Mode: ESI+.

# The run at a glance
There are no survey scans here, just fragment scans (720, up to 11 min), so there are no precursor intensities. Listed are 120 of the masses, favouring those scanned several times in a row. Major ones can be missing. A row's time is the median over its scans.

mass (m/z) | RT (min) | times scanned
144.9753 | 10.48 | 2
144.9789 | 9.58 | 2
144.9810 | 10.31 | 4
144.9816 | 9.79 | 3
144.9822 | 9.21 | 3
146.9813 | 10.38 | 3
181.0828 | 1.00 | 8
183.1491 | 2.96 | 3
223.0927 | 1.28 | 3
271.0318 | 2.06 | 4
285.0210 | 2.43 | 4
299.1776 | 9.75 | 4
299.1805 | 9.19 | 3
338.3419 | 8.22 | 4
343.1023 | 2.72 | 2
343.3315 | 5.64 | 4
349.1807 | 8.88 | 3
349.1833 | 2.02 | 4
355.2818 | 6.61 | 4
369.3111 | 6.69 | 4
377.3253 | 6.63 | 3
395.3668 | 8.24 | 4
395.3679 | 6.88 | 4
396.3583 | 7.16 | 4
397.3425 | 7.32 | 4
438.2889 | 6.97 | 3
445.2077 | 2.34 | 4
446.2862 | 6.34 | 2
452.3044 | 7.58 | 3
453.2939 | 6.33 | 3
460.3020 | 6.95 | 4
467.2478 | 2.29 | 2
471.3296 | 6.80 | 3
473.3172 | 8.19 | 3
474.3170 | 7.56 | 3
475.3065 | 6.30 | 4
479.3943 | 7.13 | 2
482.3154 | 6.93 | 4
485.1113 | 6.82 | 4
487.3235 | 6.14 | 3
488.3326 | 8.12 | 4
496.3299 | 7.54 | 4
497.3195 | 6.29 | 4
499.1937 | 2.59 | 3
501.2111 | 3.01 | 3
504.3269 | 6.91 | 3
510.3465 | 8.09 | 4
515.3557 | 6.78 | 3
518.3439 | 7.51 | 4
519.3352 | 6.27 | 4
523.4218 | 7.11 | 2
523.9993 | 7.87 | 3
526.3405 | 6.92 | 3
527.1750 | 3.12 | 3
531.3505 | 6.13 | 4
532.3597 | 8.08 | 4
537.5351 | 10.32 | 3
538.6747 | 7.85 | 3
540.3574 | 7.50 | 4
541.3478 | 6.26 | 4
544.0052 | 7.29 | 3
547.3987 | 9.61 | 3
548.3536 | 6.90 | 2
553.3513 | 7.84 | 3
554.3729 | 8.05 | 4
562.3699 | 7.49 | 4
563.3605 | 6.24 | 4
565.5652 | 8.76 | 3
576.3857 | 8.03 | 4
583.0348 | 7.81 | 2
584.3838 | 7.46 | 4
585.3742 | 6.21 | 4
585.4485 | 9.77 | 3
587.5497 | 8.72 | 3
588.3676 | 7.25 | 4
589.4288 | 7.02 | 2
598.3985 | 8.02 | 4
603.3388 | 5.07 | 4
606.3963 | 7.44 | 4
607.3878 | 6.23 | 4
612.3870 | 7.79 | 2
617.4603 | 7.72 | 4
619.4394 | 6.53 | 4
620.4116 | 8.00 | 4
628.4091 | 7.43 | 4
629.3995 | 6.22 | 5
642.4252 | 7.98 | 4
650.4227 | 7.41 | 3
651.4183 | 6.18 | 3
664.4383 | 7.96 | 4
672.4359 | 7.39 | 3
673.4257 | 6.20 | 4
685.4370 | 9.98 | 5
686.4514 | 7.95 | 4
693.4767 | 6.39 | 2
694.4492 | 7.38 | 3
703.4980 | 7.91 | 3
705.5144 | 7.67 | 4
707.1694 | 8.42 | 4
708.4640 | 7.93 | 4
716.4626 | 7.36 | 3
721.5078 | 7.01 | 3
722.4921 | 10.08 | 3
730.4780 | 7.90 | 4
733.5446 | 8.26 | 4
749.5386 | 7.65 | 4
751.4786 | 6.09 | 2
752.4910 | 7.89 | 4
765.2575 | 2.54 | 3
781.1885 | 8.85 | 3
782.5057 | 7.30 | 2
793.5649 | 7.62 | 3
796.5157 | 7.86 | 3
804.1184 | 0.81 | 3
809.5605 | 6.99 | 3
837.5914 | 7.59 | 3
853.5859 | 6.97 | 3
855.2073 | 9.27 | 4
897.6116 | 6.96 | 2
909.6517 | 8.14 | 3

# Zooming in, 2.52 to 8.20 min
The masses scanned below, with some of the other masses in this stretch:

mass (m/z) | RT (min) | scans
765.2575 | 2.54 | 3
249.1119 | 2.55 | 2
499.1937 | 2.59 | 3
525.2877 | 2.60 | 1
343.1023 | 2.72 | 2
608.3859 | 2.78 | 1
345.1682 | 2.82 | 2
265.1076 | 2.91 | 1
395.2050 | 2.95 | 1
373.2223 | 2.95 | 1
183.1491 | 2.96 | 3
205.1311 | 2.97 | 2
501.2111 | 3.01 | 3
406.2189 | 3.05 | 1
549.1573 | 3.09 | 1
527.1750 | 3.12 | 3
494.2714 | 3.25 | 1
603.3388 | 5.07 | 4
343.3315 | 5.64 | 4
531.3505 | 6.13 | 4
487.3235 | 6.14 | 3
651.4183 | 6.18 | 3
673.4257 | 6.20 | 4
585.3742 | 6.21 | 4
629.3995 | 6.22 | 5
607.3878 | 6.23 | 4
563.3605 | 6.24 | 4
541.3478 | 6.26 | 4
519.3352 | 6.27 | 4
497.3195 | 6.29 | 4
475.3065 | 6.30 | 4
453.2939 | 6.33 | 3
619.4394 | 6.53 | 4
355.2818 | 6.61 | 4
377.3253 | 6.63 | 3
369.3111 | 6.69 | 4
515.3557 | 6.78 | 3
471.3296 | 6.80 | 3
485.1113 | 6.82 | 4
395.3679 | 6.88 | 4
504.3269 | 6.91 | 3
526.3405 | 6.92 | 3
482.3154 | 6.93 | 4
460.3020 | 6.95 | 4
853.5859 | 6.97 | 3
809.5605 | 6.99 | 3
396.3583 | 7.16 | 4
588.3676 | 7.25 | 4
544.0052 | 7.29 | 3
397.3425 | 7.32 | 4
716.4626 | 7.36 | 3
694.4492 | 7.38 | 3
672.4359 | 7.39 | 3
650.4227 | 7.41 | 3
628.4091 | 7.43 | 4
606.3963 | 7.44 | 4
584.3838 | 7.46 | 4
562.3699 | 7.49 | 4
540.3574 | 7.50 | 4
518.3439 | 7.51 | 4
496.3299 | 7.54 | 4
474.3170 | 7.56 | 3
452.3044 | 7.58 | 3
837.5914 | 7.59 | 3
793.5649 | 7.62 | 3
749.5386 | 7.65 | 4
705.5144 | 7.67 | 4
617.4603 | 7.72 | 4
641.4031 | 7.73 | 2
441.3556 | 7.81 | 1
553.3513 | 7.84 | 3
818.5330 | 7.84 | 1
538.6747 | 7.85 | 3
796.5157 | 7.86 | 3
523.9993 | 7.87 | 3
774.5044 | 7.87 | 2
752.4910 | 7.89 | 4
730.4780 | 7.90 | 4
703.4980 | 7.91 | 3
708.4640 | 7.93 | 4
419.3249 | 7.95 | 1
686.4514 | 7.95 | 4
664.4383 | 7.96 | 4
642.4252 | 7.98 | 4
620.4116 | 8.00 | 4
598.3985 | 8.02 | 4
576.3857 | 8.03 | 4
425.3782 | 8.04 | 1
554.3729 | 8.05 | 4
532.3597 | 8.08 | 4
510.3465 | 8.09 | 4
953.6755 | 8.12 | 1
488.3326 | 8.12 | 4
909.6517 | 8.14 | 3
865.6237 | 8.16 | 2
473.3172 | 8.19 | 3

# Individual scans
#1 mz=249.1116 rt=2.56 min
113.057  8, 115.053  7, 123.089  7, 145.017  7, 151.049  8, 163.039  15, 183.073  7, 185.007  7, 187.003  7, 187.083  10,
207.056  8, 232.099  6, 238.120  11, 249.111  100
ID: Ion formula C14H17O4+; adduct and structure open. A better scan would help confirm this.

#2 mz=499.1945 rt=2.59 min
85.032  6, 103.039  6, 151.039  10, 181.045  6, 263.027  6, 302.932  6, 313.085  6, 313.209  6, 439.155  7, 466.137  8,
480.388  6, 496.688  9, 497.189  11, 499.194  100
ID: Best ion formula, uncertain: C25H32NaO9+. A better scan would help confirm this.

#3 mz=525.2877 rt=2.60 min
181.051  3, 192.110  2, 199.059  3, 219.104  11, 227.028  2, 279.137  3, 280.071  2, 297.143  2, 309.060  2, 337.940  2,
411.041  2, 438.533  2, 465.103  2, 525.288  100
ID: Best ion formula, uncertain: C22H46NaO12+. Another ion of the same compound would help confirm this.

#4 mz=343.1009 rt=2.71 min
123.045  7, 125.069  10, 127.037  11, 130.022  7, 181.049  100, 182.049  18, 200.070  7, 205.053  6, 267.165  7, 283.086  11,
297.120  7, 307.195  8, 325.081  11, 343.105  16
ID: Ion C15H19O9+, likely [M+H]+ of C15H18O9; structure open. A better scan would help confirm this. Confidence 0.73.
Peaks: 343.105: precursor; 181.049: C9H9O4+

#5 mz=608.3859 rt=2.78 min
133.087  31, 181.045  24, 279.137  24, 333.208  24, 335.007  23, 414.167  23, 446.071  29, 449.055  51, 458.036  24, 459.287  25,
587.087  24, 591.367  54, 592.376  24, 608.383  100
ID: Ion formula C26H58NO14+; adduct and structure open. A better scan would help confirm this. Much of the strong signal is not assigned to this ion.

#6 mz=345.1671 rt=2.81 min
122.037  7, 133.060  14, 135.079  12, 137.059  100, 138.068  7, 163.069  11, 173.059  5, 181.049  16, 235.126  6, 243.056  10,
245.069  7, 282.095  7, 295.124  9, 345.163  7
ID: Best ion formula, uncertain: C18H26NaO5+. Confidence 0.59.
Peaks: 345.163: precursor; 181.049: C9H9O4+; 173.059: C11H9O2+; 137.059: C8H9O2+; 135.079: C9H11O+

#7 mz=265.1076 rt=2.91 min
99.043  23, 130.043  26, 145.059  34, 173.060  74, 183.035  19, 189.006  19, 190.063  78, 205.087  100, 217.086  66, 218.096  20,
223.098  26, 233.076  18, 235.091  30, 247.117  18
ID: Best ion formula, uncertain: C14H17O5+.

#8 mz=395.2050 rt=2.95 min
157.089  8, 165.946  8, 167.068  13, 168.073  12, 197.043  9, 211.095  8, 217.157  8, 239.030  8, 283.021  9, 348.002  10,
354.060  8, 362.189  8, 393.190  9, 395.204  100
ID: Ion formula C19H32NaO7+; adduct and structure open. Another ion of the same compound would help confirm this.

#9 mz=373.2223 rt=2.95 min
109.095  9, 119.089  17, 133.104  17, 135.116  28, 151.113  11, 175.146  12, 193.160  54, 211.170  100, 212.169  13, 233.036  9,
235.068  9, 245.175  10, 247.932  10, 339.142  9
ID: Ion C19H33O7+, likely [M+H]+ of C19H32O7; structure open.

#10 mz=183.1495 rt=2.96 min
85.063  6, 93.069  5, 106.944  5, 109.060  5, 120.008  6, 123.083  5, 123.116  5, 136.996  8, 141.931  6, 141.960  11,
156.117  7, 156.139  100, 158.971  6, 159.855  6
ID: Ion formula C10H19N2O+; adduct and structure open. A better scan would help confirm this.

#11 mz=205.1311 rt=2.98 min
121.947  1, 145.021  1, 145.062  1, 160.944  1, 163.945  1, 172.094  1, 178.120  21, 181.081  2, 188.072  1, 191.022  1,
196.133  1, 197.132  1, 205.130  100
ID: Ion formula C10H18N2NaO+; adduct and structure open. A better scan would help confirm this. Confidence 0.93.
Peaks: 205.130: precursor; 178.120: C9H17NNaO+

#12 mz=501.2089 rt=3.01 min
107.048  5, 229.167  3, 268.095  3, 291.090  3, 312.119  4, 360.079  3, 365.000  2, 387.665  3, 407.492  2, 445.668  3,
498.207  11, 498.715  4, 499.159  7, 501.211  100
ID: Ion formula C25H34NaO9+; adduct and structure open. Another ion of the same compound would help confirm this.

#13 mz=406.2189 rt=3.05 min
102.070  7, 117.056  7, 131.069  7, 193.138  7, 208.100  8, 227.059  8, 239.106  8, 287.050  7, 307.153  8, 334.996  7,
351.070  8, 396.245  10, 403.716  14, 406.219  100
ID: Best ion formula, uncertain: C20H33NNaO6+. Another ion of the same compound would help confirm this.

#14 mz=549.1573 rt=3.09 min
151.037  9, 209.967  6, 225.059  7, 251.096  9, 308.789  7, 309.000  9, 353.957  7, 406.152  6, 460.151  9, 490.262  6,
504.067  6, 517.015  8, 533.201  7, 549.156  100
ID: Best ion formula, uncertain: C24H30NaO13+. Another ion of the same compound would help confirm this.

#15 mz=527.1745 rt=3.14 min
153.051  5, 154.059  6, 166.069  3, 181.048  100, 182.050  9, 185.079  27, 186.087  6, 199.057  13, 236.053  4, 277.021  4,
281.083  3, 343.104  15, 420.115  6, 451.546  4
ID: Ion formula C24H31O13+; adduct and structure open. A better scan would help confirm this.

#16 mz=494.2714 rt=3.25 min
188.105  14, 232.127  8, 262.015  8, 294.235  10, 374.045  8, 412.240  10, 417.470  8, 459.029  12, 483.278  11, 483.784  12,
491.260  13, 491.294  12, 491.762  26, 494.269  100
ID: Best ion formula, uncertain: C24H41NNaO8+. Another ion of the same compound would help confirm this.

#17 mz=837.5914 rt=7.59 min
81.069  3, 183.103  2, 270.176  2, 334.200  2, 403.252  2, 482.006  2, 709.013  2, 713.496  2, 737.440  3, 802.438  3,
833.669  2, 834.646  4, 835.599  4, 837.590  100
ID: Best ion formula, uncertain: C42H86NaO14+. Another ion of the same compound would help confirm this.

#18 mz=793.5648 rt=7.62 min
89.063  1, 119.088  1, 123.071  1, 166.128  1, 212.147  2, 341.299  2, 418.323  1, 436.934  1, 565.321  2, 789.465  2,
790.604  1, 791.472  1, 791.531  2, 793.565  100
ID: Best ion formula, uncertain: C40H82NaO13+. Another ion of the same compound would help confirm this.

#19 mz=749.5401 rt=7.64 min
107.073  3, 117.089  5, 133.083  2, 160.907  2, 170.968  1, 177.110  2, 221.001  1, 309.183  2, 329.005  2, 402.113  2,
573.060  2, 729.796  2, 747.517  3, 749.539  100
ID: Best ion formula, uncertain: C38H78NaO12+. Another ion of the same compound would help confirm this.

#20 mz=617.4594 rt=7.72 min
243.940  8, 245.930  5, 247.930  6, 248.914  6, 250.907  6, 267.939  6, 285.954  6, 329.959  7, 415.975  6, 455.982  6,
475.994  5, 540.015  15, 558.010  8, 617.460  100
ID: Best ion formula, uncertain: C32H66NaO9+. Another ion of the same compound would help confirm this.

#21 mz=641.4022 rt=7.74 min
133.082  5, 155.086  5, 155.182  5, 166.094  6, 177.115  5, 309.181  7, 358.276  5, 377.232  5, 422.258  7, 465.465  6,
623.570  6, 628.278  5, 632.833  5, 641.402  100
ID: Best ion formula, uncertain: C36H58NaO8+. A better scan would help confirm this.

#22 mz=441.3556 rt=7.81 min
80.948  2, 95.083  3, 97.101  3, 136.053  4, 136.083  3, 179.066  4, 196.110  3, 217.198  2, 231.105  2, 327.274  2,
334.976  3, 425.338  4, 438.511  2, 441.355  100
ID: Best ion formula, uncertain: C24H50NaO5+. Another ion of the same compound would help confirm this.

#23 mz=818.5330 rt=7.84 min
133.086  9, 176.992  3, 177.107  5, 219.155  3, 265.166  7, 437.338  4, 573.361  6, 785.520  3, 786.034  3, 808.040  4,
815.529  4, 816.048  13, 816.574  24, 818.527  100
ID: Small ions: 133.086 C6H13O3+. Formula: undetermined. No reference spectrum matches.

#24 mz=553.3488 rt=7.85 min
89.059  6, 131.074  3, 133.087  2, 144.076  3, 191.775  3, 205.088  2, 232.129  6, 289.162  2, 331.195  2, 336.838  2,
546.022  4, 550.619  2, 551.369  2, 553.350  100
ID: Best ion formula, uncertain: C32H50NaO6+. A better scan would help confirm this.

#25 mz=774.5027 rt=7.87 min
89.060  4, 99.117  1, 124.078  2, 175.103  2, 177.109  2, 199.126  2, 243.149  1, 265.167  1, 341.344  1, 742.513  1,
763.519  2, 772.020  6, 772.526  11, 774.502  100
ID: Small ions: 99.117 C7H15+, 89.060 C4H9O2+. Formula: undetermined. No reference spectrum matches.

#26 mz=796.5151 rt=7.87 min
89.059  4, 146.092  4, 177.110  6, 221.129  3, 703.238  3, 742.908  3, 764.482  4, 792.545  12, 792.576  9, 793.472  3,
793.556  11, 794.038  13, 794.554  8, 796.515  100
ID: Small ions: 146.092 C5H12N3O2+, 89.059 C4H9O2+. Formula: undetermined. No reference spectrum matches.

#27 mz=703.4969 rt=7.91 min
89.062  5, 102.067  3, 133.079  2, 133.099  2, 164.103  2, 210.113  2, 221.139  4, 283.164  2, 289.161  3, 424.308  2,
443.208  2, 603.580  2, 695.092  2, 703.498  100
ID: Best ion formula, uncertain: C36H72NaO11+. A better scan would help confirm this.

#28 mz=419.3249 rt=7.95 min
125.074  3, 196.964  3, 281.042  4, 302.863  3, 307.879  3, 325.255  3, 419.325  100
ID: Best ion formula, uncertain: C23H44N2NaO3+. Another ion of the same compound would help confirm this.

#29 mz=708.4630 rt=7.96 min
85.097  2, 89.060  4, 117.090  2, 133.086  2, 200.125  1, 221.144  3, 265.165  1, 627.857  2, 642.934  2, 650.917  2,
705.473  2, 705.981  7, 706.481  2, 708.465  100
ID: Small ions: 133.086 C6H13O3+, 89.060 C4H9O2+. Formula: undetermined. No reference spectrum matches.

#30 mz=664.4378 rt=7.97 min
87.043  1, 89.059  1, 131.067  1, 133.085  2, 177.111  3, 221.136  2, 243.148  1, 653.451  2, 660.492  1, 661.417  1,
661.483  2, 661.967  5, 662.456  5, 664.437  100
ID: Small ions: 133.085 C6H13O3+, 89.059 C4H9O2+, 87.043 C4H7O2+. Formula: undetermined. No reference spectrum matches.

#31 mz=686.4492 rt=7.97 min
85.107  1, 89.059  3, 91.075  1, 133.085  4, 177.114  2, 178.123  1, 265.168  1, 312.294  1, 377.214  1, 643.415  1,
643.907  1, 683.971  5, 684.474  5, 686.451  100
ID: Small ions: 91.075 C4H11O2+, 89.059 C4H9O2+. Formula: undetermined. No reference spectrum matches.

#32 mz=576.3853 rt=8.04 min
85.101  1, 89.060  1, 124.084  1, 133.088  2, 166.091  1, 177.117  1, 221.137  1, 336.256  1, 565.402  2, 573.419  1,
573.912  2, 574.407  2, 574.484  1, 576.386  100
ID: Small ions: 89.060 C4H9O2+, 85.101 C6H13+. Formula: undetermined. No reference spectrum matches.

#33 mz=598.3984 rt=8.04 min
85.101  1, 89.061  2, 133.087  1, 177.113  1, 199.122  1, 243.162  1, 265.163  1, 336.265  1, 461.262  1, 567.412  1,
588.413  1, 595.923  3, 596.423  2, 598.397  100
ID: Small ions: 85.101 C6H13+. Formula: undetermined. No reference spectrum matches.

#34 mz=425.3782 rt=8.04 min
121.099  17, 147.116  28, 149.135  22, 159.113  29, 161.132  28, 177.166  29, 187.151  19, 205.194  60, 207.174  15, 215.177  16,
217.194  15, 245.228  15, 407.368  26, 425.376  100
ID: Ion formula C30H49O+; adduct and structure open.

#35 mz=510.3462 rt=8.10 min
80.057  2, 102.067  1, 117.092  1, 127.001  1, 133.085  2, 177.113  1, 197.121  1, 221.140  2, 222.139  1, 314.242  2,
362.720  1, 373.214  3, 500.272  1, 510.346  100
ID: Best ion formula, uncertain: C25H54NO5P2+. A better scan would help confirm this.

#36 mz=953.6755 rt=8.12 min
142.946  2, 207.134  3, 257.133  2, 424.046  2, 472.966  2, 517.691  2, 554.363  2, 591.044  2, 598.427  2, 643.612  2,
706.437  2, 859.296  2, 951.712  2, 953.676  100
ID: Best ion formula, uncertain: C48H98NaO16+. Another ion of the same compound would help confirm this.

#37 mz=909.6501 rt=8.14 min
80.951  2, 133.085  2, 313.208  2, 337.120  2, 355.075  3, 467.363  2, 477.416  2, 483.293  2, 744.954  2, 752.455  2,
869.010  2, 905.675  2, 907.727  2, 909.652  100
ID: Best ion formula, uncertain: C46H94NaO15+. Another ion of the same compound would help confirm this.

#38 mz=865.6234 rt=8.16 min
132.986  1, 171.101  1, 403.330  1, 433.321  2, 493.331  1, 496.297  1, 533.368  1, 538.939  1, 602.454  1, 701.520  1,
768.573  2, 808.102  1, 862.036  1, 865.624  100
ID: Best ion formula, uncertain: C44H90NaO14+. Another ion of the same compound would help confirm this.

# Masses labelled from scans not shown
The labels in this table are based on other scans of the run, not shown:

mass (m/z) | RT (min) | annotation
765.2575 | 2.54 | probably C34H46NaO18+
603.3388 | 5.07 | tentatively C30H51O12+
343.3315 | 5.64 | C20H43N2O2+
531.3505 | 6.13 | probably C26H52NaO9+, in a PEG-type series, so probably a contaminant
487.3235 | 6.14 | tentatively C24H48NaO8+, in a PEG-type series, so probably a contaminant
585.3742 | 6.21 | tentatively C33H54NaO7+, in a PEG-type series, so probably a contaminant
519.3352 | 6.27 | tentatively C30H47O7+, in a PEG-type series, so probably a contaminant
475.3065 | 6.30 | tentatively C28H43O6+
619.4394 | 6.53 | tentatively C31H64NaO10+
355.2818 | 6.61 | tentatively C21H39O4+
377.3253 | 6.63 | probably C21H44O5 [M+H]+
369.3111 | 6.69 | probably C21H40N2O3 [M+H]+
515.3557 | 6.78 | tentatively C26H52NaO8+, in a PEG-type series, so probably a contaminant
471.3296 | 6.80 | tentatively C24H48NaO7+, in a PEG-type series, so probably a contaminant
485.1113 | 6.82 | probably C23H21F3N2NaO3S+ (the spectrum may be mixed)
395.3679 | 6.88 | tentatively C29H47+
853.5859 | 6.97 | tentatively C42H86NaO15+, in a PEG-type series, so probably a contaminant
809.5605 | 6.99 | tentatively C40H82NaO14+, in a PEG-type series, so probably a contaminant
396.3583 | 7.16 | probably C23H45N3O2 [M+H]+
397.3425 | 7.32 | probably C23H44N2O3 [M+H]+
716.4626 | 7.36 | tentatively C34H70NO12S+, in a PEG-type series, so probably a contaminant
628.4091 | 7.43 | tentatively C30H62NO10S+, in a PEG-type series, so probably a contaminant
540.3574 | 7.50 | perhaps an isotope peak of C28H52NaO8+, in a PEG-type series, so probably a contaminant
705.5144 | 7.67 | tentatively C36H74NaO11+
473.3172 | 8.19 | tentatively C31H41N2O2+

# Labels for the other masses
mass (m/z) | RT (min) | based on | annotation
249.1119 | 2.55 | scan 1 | probably C14H17O4+
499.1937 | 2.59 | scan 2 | tentatively C25H32NaO9+
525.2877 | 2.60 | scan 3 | tentatively C22H46NaO12+
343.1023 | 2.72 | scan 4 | probably C15H18O9 [M+H]+
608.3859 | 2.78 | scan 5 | probably C26H58NO14+ (the spectrum may be mixed)
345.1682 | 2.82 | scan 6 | tentatively C18H26NaO5+
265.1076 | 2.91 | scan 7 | tentatively C14H17O5+
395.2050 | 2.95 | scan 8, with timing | probably [M+Na]+ of the molecule that gives 373.2223 (C19H32O7)
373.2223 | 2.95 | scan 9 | probably C19H32O7 [M+H]+
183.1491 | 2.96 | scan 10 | probably C10H19N2O+
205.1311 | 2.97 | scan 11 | probably C10H18N2NaO+
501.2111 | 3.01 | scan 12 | probably C25H34NaO9+
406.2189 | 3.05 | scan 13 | tentatively C20H33NNaO6+
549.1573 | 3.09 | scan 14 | tentatively C24H30NaO13+
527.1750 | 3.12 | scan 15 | probably C24H31O13+
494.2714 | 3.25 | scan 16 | tentatively C24H41NNaO8+
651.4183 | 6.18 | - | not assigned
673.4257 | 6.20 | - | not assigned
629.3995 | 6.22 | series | probably a PEG-type polymer or detergent, one of a series 44.026 Da apart in neutral mass
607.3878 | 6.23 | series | probably a PEG-type polymer or detergent, one of a series 44.026 Da apart in neutral mass
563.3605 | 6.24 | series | probably a PEG-type polymer or detergent, one of a series 44.026 Da apart in neutral mass
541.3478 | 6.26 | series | probably a PEG-type polymer or detergent, one of a series 44.026 Da apart in neutral mass
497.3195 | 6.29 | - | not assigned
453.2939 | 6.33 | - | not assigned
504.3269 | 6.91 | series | probably a PEG-type polymer or detergent, one of a series 44.026 Da apart in neutral mass
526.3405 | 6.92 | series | probably a PEG-type polymer or detergent, one of a series 44.026 Da apart in neutral mass
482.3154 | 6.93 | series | probably a PEG-type polymer or detergent, one of a series 44.026 Da apart in neutral mass
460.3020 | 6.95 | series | probably a PEG-type polymer or detergent, one of a series 44.026 Da apart in neutral mass
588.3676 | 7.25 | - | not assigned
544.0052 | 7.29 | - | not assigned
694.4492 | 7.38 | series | probably a PEG-type polymer or detergent, one of a series 44.026 Da apart in neutral mass
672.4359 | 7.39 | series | probably a PEG-type polymer or detergent, one of a series 44.026 Da apart in neutral mass
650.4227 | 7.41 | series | probably a PEG-type polymer or detergent, one of a series 44.026 Da apart in neutral mass
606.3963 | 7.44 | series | probably a PEG-type polymer or detergent, one of a series 44.026 Da apart in neutral mass
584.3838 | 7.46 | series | probably a PEG-type polymer or detergent, one of a series 44.026 Da apart in neutral mass
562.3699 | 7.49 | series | probably a PEG-type polymer or detergent, one of a series 44.026 Da apart in neutral mass
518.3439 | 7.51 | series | probably a PEG-type polymer or detergent, one of a series 44.026 Da apart in neutral mass
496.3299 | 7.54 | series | probably a PEG-type polymer or detergent, one of a series 44.026 Da apart in neutral mass
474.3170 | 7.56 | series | probably a PEG-type polymer or detergent, one of a series 44.026 Da apart in neutral mass
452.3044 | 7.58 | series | probably a PEG-type polymer or detergent, one of a series 44.026 Da apart in neutral mass
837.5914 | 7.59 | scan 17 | tentatively C42H86NaO14+
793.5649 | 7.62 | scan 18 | tentatively C40H82NaO13+
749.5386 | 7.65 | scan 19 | tentatively C38H78NaO12+
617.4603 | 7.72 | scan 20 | tentatively C32H66NaO9+
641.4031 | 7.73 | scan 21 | tentatively C36H58NaO8+
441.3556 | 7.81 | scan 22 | tentatively C24H50NaO5+
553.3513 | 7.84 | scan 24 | tentatively C32H50NaO6+, in a PEG-type series, so probably a contaminant
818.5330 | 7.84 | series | probably a PEG-type polymer or detergent, one of a series 44.026 Da apart in neutral mass
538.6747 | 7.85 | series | probably a PEG-type polymer or detergent, one of a series 44.026 Da apart in neutral mass
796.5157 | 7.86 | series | probably a PEG-type polymer or detergent, one of a series 44.026 Da apart in neutral mass
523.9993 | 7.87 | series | probably a PEG-type polymer or detergent, one of a series 44.026 Da apart in neutral mass
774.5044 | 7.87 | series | probably a PEG-type polymer or detergent, one of a series 44.026 Da apart in neutral mass
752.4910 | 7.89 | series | probably a PEG-type polymer or detergent, one of a series 44.026 Da apart in neutral mass
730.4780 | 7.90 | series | probably a PEG-type polymer or detergent, one of a series 44.026 Da apart in neutral mass
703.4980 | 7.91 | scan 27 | tentatively C36H72NaO11+
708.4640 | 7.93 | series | probably a PEG-type polymer or detergent, one of a series 44.026 Da apart in neutral mass
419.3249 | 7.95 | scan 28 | tentatively C23H44N2NaO3+
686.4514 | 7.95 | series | probably a PEG-type polymer or detergent, one of a series 44.026 Da apart in neutral mass
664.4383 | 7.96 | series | probably a PEG-type polymer or detergent, one of a series 44.026 Da apart in neutral mass
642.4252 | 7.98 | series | probably a PEG-type polymer or detergent, one of a series 44.026 Da apart in neutral mass
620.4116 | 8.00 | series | probably a PEG-type polymer or detergent, one of a series 44.026 Da apart in neutral mass
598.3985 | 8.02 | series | probably a PEG-type polymer or detergent, one of a series 44.026 Da apart in neutral mass
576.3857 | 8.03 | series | probably a PEG-type polymer or detergent, one of a series 44.026 Da apart in neutral mass
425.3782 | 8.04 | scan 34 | probably C30H49O+
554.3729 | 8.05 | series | probably a PEG-type polymer or detergent, one of a series 44.026 Da apart in neutral mass
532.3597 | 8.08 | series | probably a PEG-type polymer or detergent, one of a series 44.026 Da apart in neutral mass
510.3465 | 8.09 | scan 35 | tentatively C25H54NO5P2+, in a PEG-type series, so probably a contaminant
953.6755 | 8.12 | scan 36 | tentatively C48H98NaO16+
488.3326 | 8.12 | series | probably a PEG-type polymer or detergent, one of a series 44.026 Da apart in neutral mass
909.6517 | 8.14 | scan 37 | tentatively C46H94NaO15+
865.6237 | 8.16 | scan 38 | tentatively C44H90NaO14+

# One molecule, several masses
- At 2.95 min, 2 masses probably come from one molecule, C19H32O7: 373.2223 [M+H]+ and 395.2050 [M+Na]+.